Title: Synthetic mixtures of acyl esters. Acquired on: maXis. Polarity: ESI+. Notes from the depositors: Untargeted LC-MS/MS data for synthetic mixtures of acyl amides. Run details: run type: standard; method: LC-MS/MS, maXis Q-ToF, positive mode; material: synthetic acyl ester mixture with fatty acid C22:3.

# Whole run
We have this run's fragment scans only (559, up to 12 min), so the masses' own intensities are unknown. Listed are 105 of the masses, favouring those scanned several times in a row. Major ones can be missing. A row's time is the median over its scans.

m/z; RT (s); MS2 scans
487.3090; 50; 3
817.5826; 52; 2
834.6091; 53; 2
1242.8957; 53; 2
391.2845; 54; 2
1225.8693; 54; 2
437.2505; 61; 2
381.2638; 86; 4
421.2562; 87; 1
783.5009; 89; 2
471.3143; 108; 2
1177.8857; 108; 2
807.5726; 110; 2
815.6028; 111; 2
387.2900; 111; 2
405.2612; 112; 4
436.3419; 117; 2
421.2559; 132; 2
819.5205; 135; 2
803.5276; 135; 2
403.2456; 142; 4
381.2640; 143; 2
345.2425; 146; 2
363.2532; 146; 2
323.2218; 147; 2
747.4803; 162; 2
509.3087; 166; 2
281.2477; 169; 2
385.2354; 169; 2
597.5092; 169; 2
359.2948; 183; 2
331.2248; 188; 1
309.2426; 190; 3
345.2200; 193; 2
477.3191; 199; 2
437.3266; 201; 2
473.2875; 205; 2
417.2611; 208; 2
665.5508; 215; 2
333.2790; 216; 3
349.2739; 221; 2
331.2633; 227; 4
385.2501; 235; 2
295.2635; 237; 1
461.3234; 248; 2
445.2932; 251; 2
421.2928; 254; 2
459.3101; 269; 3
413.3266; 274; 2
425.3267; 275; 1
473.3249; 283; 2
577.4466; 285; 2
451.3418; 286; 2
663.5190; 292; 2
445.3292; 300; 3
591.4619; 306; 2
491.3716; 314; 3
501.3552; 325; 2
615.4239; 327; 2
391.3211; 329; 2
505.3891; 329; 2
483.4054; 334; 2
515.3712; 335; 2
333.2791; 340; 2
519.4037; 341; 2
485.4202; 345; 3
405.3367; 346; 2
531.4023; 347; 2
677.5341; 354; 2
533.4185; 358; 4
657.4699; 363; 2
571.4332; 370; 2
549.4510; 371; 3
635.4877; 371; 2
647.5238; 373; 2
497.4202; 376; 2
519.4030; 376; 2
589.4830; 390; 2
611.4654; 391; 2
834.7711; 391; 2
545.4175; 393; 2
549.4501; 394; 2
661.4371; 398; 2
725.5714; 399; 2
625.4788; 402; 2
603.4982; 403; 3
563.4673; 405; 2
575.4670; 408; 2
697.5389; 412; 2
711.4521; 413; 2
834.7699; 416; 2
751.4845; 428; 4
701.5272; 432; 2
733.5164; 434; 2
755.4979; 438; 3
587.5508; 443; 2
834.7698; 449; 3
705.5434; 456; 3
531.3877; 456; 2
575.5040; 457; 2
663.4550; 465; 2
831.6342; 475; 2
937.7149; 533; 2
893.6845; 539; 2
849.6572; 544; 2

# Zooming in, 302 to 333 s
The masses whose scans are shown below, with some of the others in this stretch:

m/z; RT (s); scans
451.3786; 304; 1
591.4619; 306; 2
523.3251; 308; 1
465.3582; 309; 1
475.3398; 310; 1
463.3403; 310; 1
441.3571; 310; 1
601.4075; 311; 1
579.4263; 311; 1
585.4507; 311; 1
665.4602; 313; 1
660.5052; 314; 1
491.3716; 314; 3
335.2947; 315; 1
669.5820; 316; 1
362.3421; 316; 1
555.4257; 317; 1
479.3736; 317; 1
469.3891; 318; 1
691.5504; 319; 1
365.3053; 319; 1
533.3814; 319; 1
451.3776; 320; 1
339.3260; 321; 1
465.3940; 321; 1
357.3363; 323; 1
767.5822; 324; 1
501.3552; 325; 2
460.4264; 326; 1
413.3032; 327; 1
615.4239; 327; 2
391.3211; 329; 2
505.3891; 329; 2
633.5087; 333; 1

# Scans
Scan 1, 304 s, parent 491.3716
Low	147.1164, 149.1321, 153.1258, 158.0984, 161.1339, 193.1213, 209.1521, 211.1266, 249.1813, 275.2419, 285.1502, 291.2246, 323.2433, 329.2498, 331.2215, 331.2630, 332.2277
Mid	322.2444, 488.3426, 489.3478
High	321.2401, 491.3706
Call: Best ion formula, uncertain: C30H51O5+. This scan alone may not settle the call.

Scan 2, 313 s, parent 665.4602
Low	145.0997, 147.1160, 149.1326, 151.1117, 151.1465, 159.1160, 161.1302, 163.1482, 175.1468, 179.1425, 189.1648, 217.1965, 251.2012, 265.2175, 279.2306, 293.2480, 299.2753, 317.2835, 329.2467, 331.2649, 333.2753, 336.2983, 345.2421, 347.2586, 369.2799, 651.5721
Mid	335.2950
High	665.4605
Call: By mass alone: 151.1117 C10H15O+.

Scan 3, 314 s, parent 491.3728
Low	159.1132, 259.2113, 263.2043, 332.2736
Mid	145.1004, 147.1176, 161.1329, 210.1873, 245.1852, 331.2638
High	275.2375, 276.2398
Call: Ion formula C30H51O5+; adduct and structure open.
Peak formulas, by exact mass:
- m/z 275.2375 C19H31O+

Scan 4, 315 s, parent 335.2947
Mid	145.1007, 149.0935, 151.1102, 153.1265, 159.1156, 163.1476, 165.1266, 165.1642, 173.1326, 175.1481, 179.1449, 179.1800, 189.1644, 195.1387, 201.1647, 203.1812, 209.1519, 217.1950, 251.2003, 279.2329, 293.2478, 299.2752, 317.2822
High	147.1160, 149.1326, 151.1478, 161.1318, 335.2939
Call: A weak lead: FA 22:3, C22H38O2, [M+H]+.
Peak formulas, by exact mass:
- m/z 335.2939 C22H39O2+ precursor
- m/z 293.2478 C19H33O2+ (loss of C3H6)
- m/z 251.2003 C16H27O2+ (loss of C6H12)
- m/z 217.1950 C16H25+ (loss of C6H14O2)
- m/z 189.1644 C14H21+ (loss of C8H18O2)
- m/z 179.1800 C13H23+ (loss of C9H16O2)
- m/z 175.1481 C13H19+ (loss of C9H20O2)
- m/z 173.1326 C13H17+
- m/z 165.1642 C12H21+ (loss of C10H18O2)
- m/z 165.1266 C11H17O+ (loss of C11H22O)
- m/z 153.1265 C10H17O+ (loss of C12H22O)
- m/z 151.1478 C11H19+ (loss of C11H20O2)

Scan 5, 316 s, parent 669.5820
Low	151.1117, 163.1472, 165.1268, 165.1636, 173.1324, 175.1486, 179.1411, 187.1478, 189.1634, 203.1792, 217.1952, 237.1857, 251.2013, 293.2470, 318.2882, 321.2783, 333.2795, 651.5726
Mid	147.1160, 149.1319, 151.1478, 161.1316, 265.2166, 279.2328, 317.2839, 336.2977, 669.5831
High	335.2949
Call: Comes out with scan 4, and together they fit one molecule, C22H38O2, as [M+H]+ there and [2M+H]+ here. So this ion is probably C44H77O4+.
Peak formulas, by exact mass:
- m/z 669.5831 C44H77O4+ precursor
- m/z 335.2949 C22H39O2+
- m/z 317.2839 C22H37O+
- m/z 293.2470 C19H33O2+
- m/z 265.2166 C17H29O2+
- m/z 189.1634 C14H21+
- m/z 175.1486 C13H19+
- m/z 165.1636 C12H21+
- m/z 165.1268 C11H17O+
- m/z 151.1478 C11H19+

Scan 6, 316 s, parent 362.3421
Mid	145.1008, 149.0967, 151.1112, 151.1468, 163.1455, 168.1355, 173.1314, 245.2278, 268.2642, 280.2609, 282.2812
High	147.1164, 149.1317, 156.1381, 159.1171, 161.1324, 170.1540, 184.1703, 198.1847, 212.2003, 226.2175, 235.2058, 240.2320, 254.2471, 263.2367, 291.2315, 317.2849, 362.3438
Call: Likely formula C24H43NO ([M+H]+, ion C24H44NO+).
Peak formulas, by exact mass:
- m/z 362.3438 C24H44NO+ precursor
- m/z 263.2367 C18H31O+ (loss of C6H13N)
- m/z 254.2471 C16H32NO+ (loss of C8H12)
- m/z 240.2320 C15H30NO+ (loss of C9H14)
- m/z 235.2058 C16H27O+ (loss of C8H17N)
- m/z 212.2003 C13H26NO+ (loss of C11H18)
- m/z 198.1847 C12H24NO+ (loss of C12H20)
- m/z 184.1703 C11H22NO+ (loss of C13H22)
- m/z 173.1314 C13H17+
- m/z 170.1540 C10H20NO+ (loss of C14H24)
- m/z 156.1381 C9H18NO+
- m/z 151.1112 C10H15O+
- m/z 149.0967 C10H13O+

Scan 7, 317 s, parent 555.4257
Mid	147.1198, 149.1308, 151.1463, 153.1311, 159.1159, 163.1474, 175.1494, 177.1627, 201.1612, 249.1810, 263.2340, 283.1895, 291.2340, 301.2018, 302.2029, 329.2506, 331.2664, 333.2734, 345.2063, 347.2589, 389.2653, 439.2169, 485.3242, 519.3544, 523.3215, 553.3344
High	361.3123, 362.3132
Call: No annotation.

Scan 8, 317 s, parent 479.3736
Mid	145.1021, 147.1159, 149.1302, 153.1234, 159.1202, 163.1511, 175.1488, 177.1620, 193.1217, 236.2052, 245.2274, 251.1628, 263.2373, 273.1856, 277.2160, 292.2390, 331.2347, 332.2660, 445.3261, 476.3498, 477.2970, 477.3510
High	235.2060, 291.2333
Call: Ion formula C29H51O5+; adduct and structure open. This scan alone may not settle the call.
Peak formulas, by exact mass:
- m/z 292.2390 C19H32O2+•
- m/z 277.2160 C18H29O2+
- m/z 263.2373 C18H31O+
- m/z 235.2060 C16H27O+
- m/z 193.1217 C12H17O2+
- m/z 175.1488 C13H19+

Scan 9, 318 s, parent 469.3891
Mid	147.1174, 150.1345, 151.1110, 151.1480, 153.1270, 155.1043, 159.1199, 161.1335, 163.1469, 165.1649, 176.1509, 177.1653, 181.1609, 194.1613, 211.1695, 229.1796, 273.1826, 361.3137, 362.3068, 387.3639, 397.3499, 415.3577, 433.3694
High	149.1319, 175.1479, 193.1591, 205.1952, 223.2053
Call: Best ion formula, uncertain: C28H53O5+.
Peak formulas, by exact mass:
- m/z 415.3577 C28H47O2+ (loss of 3 H2O)
- m/z 229.1796 C13H25O3+
- m/z 223.2053 C15H27O+
- m/z 211.1695 C13H23O2+
- m/z 205.1952 C15H25+
- m/z 193.1591 C13H21O+
- m/z 175.1479 C13H19+
- m/z 153.1270 C10H17O+
- m/z 151.1480 C11H19+
- m/z 151.1110 C10H15O+

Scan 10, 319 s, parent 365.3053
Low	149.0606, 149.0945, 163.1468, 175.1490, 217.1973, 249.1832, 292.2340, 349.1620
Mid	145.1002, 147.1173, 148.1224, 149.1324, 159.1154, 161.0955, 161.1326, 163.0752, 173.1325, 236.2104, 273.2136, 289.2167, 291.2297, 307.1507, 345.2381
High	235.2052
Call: Ion formula C23H41O3+; adduct and structure open.
Peak formulas, by exact mass:
- m/z 235.2052 C16H27O+ (loss of C7H14O2)
- m/z 173.1325 C13H17+
- m/z 163.0752 C10H11O2+
- m/z 161.0955 C11H13O+
Candidates for C23H40O3 [M+H]+, with the chance of each:
- [(4S)-4-[2-(3-oxocyclopentyl)ethenyl]nonan-4-yl] heptanoate, CCCCCCC(=O)OC(C=CC1CCC(=O)C1)(CCC)CCCCC (13%)
- not listed (87%)

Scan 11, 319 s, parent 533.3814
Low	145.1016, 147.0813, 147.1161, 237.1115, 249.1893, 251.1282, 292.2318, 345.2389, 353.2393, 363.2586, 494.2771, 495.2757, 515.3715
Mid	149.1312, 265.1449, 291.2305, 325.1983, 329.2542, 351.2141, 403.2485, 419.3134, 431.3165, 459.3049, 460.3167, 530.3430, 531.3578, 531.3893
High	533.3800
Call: Ion formula C30H54NaO6+; adduct and structure open. Another ion of the same compound would help confirm this.

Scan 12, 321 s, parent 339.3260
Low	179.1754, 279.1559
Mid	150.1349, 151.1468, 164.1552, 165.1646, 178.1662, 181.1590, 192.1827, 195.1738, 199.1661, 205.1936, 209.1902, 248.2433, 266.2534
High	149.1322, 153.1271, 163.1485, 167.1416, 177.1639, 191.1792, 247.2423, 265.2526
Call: Likely formula C22H42O2 ([M+H]+, ion C22H43O2+).
Peak formulas, by exact mass:
- m/z 265.2526 C18H33O+ (loss of C4H10O)
- m/z 209.1902 C14H25O+ (loss of C8H18O)
- m/z 195.1738 C13H23O+ (loss of C9H20O)
- m/z 181.1590 C12H21O+ (loss of C10H22O)
- m/z 177.1639 C13H21+
- m/z 165.1646 C12H21+ (loss of C10H22O2)
- m/z 153.1271 C10H17O+ (loss of C12H26O)

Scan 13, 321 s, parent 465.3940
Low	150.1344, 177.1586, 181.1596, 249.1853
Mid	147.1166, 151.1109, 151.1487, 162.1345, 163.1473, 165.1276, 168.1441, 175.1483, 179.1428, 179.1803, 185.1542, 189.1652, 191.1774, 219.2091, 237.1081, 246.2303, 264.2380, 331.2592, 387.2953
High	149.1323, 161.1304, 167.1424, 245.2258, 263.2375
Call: Likely formula C29H52O4 ([M+H]+, ion C29H53O4+). Likely class: Fatty Acyls.
Peak formulas, by exact mass:
- m/z 263.2375 C18H31O+
- m/z 249.1853 C16H25O2+
- m/z 245.2258 C18H29+
- m/z 185.1542 C11H21O2+
- m/z 179.1428 C12H19O+
- m/z 175.1483 C13H19+
- m/z 167.1424 C11H19O+
- m/z 165.1276 C11H17O+
- m/z 151.1487 C11H19+
- m/z 151.1109 C10H15O+
Candidates for C29H52O4 [M+H]+, with the chance of each:
- C=CCCCCCCCCC(=O)OC(CC=CCCCCCCCC(=O)O)CCCCCC (17%)
- 7-[(9Z,12Z)-octadeca-9,12-dienoyl]oxyundecanoic acid, CCCCCC=CCC=CCCCCCCCC(=O)OC(CCCC)CCCCCC(=O)O (6%)
- 3-[(9Z,12Z)-octadeca-9,12-dienoyl]oxyundecanoic acid, CCCCCC=CCC=CCCCCCCCC(=O)OC(CCCCCCCC)CC(=O)O (4%)
- 3-hydroxy nonanoic acid-C20:2, CCCCCC=CCC=CCCCCCCCCCC(=O)OC(CCCCCC)CC(=O)O (3%)
- not listed (70%)

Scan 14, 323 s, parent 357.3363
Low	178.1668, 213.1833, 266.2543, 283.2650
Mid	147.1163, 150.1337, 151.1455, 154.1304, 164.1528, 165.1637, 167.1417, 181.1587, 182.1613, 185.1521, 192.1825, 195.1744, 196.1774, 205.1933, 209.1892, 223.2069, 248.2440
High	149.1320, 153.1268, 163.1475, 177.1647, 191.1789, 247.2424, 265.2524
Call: Likely formula C22H44O3 ([M+H]+, ion C22H45O3+). Likely class: Fatty Acyls.
Peak formulas, by exact mass:
- m/z 195.1744 C13H23O+
- m/z 191.1789 C14H23+
- m/z 181.1587 C12H21O+
- m/z 165.1637 C12H21+
- m/z 153.1268 C10H17O+

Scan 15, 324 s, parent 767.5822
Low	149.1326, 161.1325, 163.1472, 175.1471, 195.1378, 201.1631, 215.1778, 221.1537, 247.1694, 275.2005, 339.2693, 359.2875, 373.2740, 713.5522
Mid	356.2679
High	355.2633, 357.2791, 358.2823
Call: Likely formula C48H78O7 ([M+H]+, ion C48H79O7+).
Peak formulas, by exact mass:
- m/z 357.2791 C24H37O2+
- m/z 355.2633 C24H35O2+
- m/z 275.2005 C18H27O2+
- m/z 247.1694 C16H23O2+
- m/z 201.1631 C15H21+
Candidates for C48H78O7 [M+H]+, with the chance of each:
- CC(CCC(=O)OC1CCC2(C)C(C1)CC(O)C1C2CCC2(C)C(C(C)CCC(=O)O)CCC12)C1CCC2C3C(O)CC4CC(O)CCC4(C)C3CCC12C (12%)
- CC(CCC(=O)OC1CCC2(C)C(CCC3C2CC(O)C2(C)C(C(C)CCC(=O)O)CCC32)C1)C1CCC2C3CCC4CC(O)CCC4(C)C3CC(O)C12C (8%)
- CC(CCC(=O)O)C1CCC2C3C(O)CC4CC(OC(=O)CCC(C)C5CCC6C7CCC8CC(O)CCC8(C)C7CC(O)C56C)CCC4(C)C3CCC12C (3%)
- CC(CCC(=O)OC1CCC2(C)C(C1)CC(O)C1C2CCC2(C)C(C(C)CCC(=O)O)CCC12)C1CCC2C3CC(O)C4CC(O)CCC4(C)C3CCC12C (3%)
- CC(CCC(=O)OC1CC2CC(O)CCC2(C)C2CCC3(C)C(C(C)CCC(=O)O)CCC3C12)C1CCC2C3C(O)CC4CC(O)CCC4(C)C3CCC12C (3%)
- not listed (71%)

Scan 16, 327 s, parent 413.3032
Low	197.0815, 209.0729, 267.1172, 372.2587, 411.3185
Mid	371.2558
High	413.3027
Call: Likely formula C25H42O3 ([M+Na]+, ion C25H42NaO3+). Another ion of the same compound would help confirm this.
Peak formulas, by exact mass:
- m/z 413.3027 C25H42NaO3+ precursor
- m/z 371.2558 C22H36NaO3+ (loss of C3H6)

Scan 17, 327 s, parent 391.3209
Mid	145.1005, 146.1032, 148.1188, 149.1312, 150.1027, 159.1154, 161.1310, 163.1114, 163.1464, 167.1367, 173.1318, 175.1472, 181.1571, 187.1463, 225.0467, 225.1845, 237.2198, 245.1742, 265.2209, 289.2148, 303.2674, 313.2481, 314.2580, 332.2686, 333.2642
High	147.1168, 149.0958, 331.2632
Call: Elutes with scan 16, and the two masses fit one molecule, C25H42O3, as [M+Na]+ there and [M+H]+ here. The ion is then C25H43O3+.
Peak formulas, by exact mass:
- m/z 331.2632 C22H35O2+ (loss of C3H8O)
- m/z 303.2674 C21H35O+ (loss of C4H8O2)
- m/z 225.1845 C14H25O2+ (loss of C11H18O)
- m/z 175.1472 C13H19+
- m/z 173.1318 C13H17+
- m/z 163.1114 C11H15O+
- m/z 149.0958 C10H13O+

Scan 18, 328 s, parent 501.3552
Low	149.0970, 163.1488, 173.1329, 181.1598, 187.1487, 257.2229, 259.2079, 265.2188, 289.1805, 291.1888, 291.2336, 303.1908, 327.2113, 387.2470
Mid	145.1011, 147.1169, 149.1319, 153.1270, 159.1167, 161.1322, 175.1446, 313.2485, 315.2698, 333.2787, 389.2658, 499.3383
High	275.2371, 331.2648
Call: Best ion formula, uncertain: C29H50NaO5+. Another ion of the same compound would help confirm this.
Peak formulas, by exact mass:
- m/z 389.2658 C22H38NaO4+ (loss of C7H12O)
- m/z 333.2787 C22H37O2+ (loss of C7H13NaO3)
- m/z 275.2371 C19H31O+
- m/z 173.1329 C13H17+
- m/z 153.1270 C10H17O+

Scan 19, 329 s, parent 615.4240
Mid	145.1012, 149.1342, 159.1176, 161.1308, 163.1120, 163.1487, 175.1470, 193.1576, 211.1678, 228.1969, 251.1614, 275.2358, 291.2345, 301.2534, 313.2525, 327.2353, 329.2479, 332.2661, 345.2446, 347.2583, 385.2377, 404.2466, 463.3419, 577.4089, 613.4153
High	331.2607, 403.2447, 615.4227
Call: Best ion formula, uncertain: C35H60NaO7+.
Peak formulas, by exact mass:
- m/z 577.4089 C34H57O7+ (loss of CH3Na)
- m/z 463.3419 C28H47O5+ (loss of C7H13NaO2)
- m/z 403.2447 C22H36NaO5+
- m/z 347.2583 C22H35O3+
- m/z 331.2607 C20H36NaO2+
- m/z 329.2479 C22H33O2+
- m/z 313.2525 C22H33O+
- m/z 275.2358 C19H31O+
- m/z 251.1614 C13H24NaO3+
- m/z 193.1576 C13H21O+
- m/z 175.1470 C13H19+
- m/z 163.1120 C11H15O+

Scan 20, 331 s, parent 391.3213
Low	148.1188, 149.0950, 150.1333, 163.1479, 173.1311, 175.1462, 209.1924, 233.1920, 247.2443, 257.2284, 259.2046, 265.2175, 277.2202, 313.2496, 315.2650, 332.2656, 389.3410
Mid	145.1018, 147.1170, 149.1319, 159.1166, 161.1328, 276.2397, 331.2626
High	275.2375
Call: Elutes with scan 16, and together they fit one molecule, C25H42O3, as [M+Na]+ there and [M+H]+ here. So this ion is probably C25H43O3+.
Peak formulas, by exact mass:
- m/z 331.2626 C22H35O2+ (loss of C3H8O)
- m/z 275.2375 C19H31O+ (loss of C6H12O2)

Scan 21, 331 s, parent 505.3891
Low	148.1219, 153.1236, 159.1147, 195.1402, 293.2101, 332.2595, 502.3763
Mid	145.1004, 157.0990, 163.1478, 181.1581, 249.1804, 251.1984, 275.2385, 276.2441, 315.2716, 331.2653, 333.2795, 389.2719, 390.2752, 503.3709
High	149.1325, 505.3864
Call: Best ion formula, uncertain: C31H53O5+.

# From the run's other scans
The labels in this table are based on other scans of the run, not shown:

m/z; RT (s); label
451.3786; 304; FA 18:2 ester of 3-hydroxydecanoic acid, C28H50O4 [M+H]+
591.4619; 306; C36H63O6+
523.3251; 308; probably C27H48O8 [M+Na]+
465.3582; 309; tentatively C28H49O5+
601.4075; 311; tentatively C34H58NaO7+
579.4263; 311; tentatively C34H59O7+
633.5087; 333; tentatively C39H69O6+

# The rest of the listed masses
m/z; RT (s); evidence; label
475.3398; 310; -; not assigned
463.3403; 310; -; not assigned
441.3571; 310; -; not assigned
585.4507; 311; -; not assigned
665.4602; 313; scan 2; not assigned
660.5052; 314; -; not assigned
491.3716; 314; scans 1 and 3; tentatively C30H51O5+
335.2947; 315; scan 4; tentatively FA 22:3, C22H38O2 [M+H]+
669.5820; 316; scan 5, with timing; probably [2M+H]+ of the molecule that gives 335.2947 (tentatively FA 22:3)
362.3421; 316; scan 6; probably C24H43NO [M+H]+
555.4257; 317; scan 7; not assigned
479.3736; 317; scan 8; probably C29H51O5+
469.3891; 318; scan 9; tentatively C28H53O5+
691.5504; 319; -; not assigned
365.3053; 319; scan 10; C23H41O3+
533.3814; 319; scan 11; probably C30H54NaO6+
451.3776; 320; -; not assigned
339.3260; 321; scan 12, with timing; probably [M+H-H2O]+ of the molecule that gives 357.3363 (C22H44O3)
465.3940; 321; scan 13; probably C29H52O4 [M+H]+
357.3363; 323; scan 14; probably C22H44O3 [M+H]+
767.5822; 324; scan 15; probably C48H78O7 [M+H]+
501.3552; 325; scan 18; tentatively C29H50NaO5+
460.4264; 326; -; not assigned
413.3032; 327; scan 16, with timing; probably [M+Na]+ of the molecule that gives 391.3211 (C25H42O3)
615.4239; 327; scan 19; tentatively C35H60NaO7+
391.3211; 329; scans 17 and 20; probably C25H42O3 [M+H]+
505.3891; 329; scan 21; tentatively C31H53O5+

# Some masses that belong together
- At 315 s, 2 masses probably come from one molecule, tentatively FA 22:3 (C22H38O2): 335.2947 [M+H]+ and 669.5820 [2M+H]+.
- At 323 s, 2 masses probably come from one molecule, C22H44O3: 357.3363 [M+H]+ and 339.3260 [M+H-H2O]+.
- At 329 s, 2 masses probably come from one molecule, C25H42O3: 391.3211 [M+H]+ and 413.3032 [M+Na]+.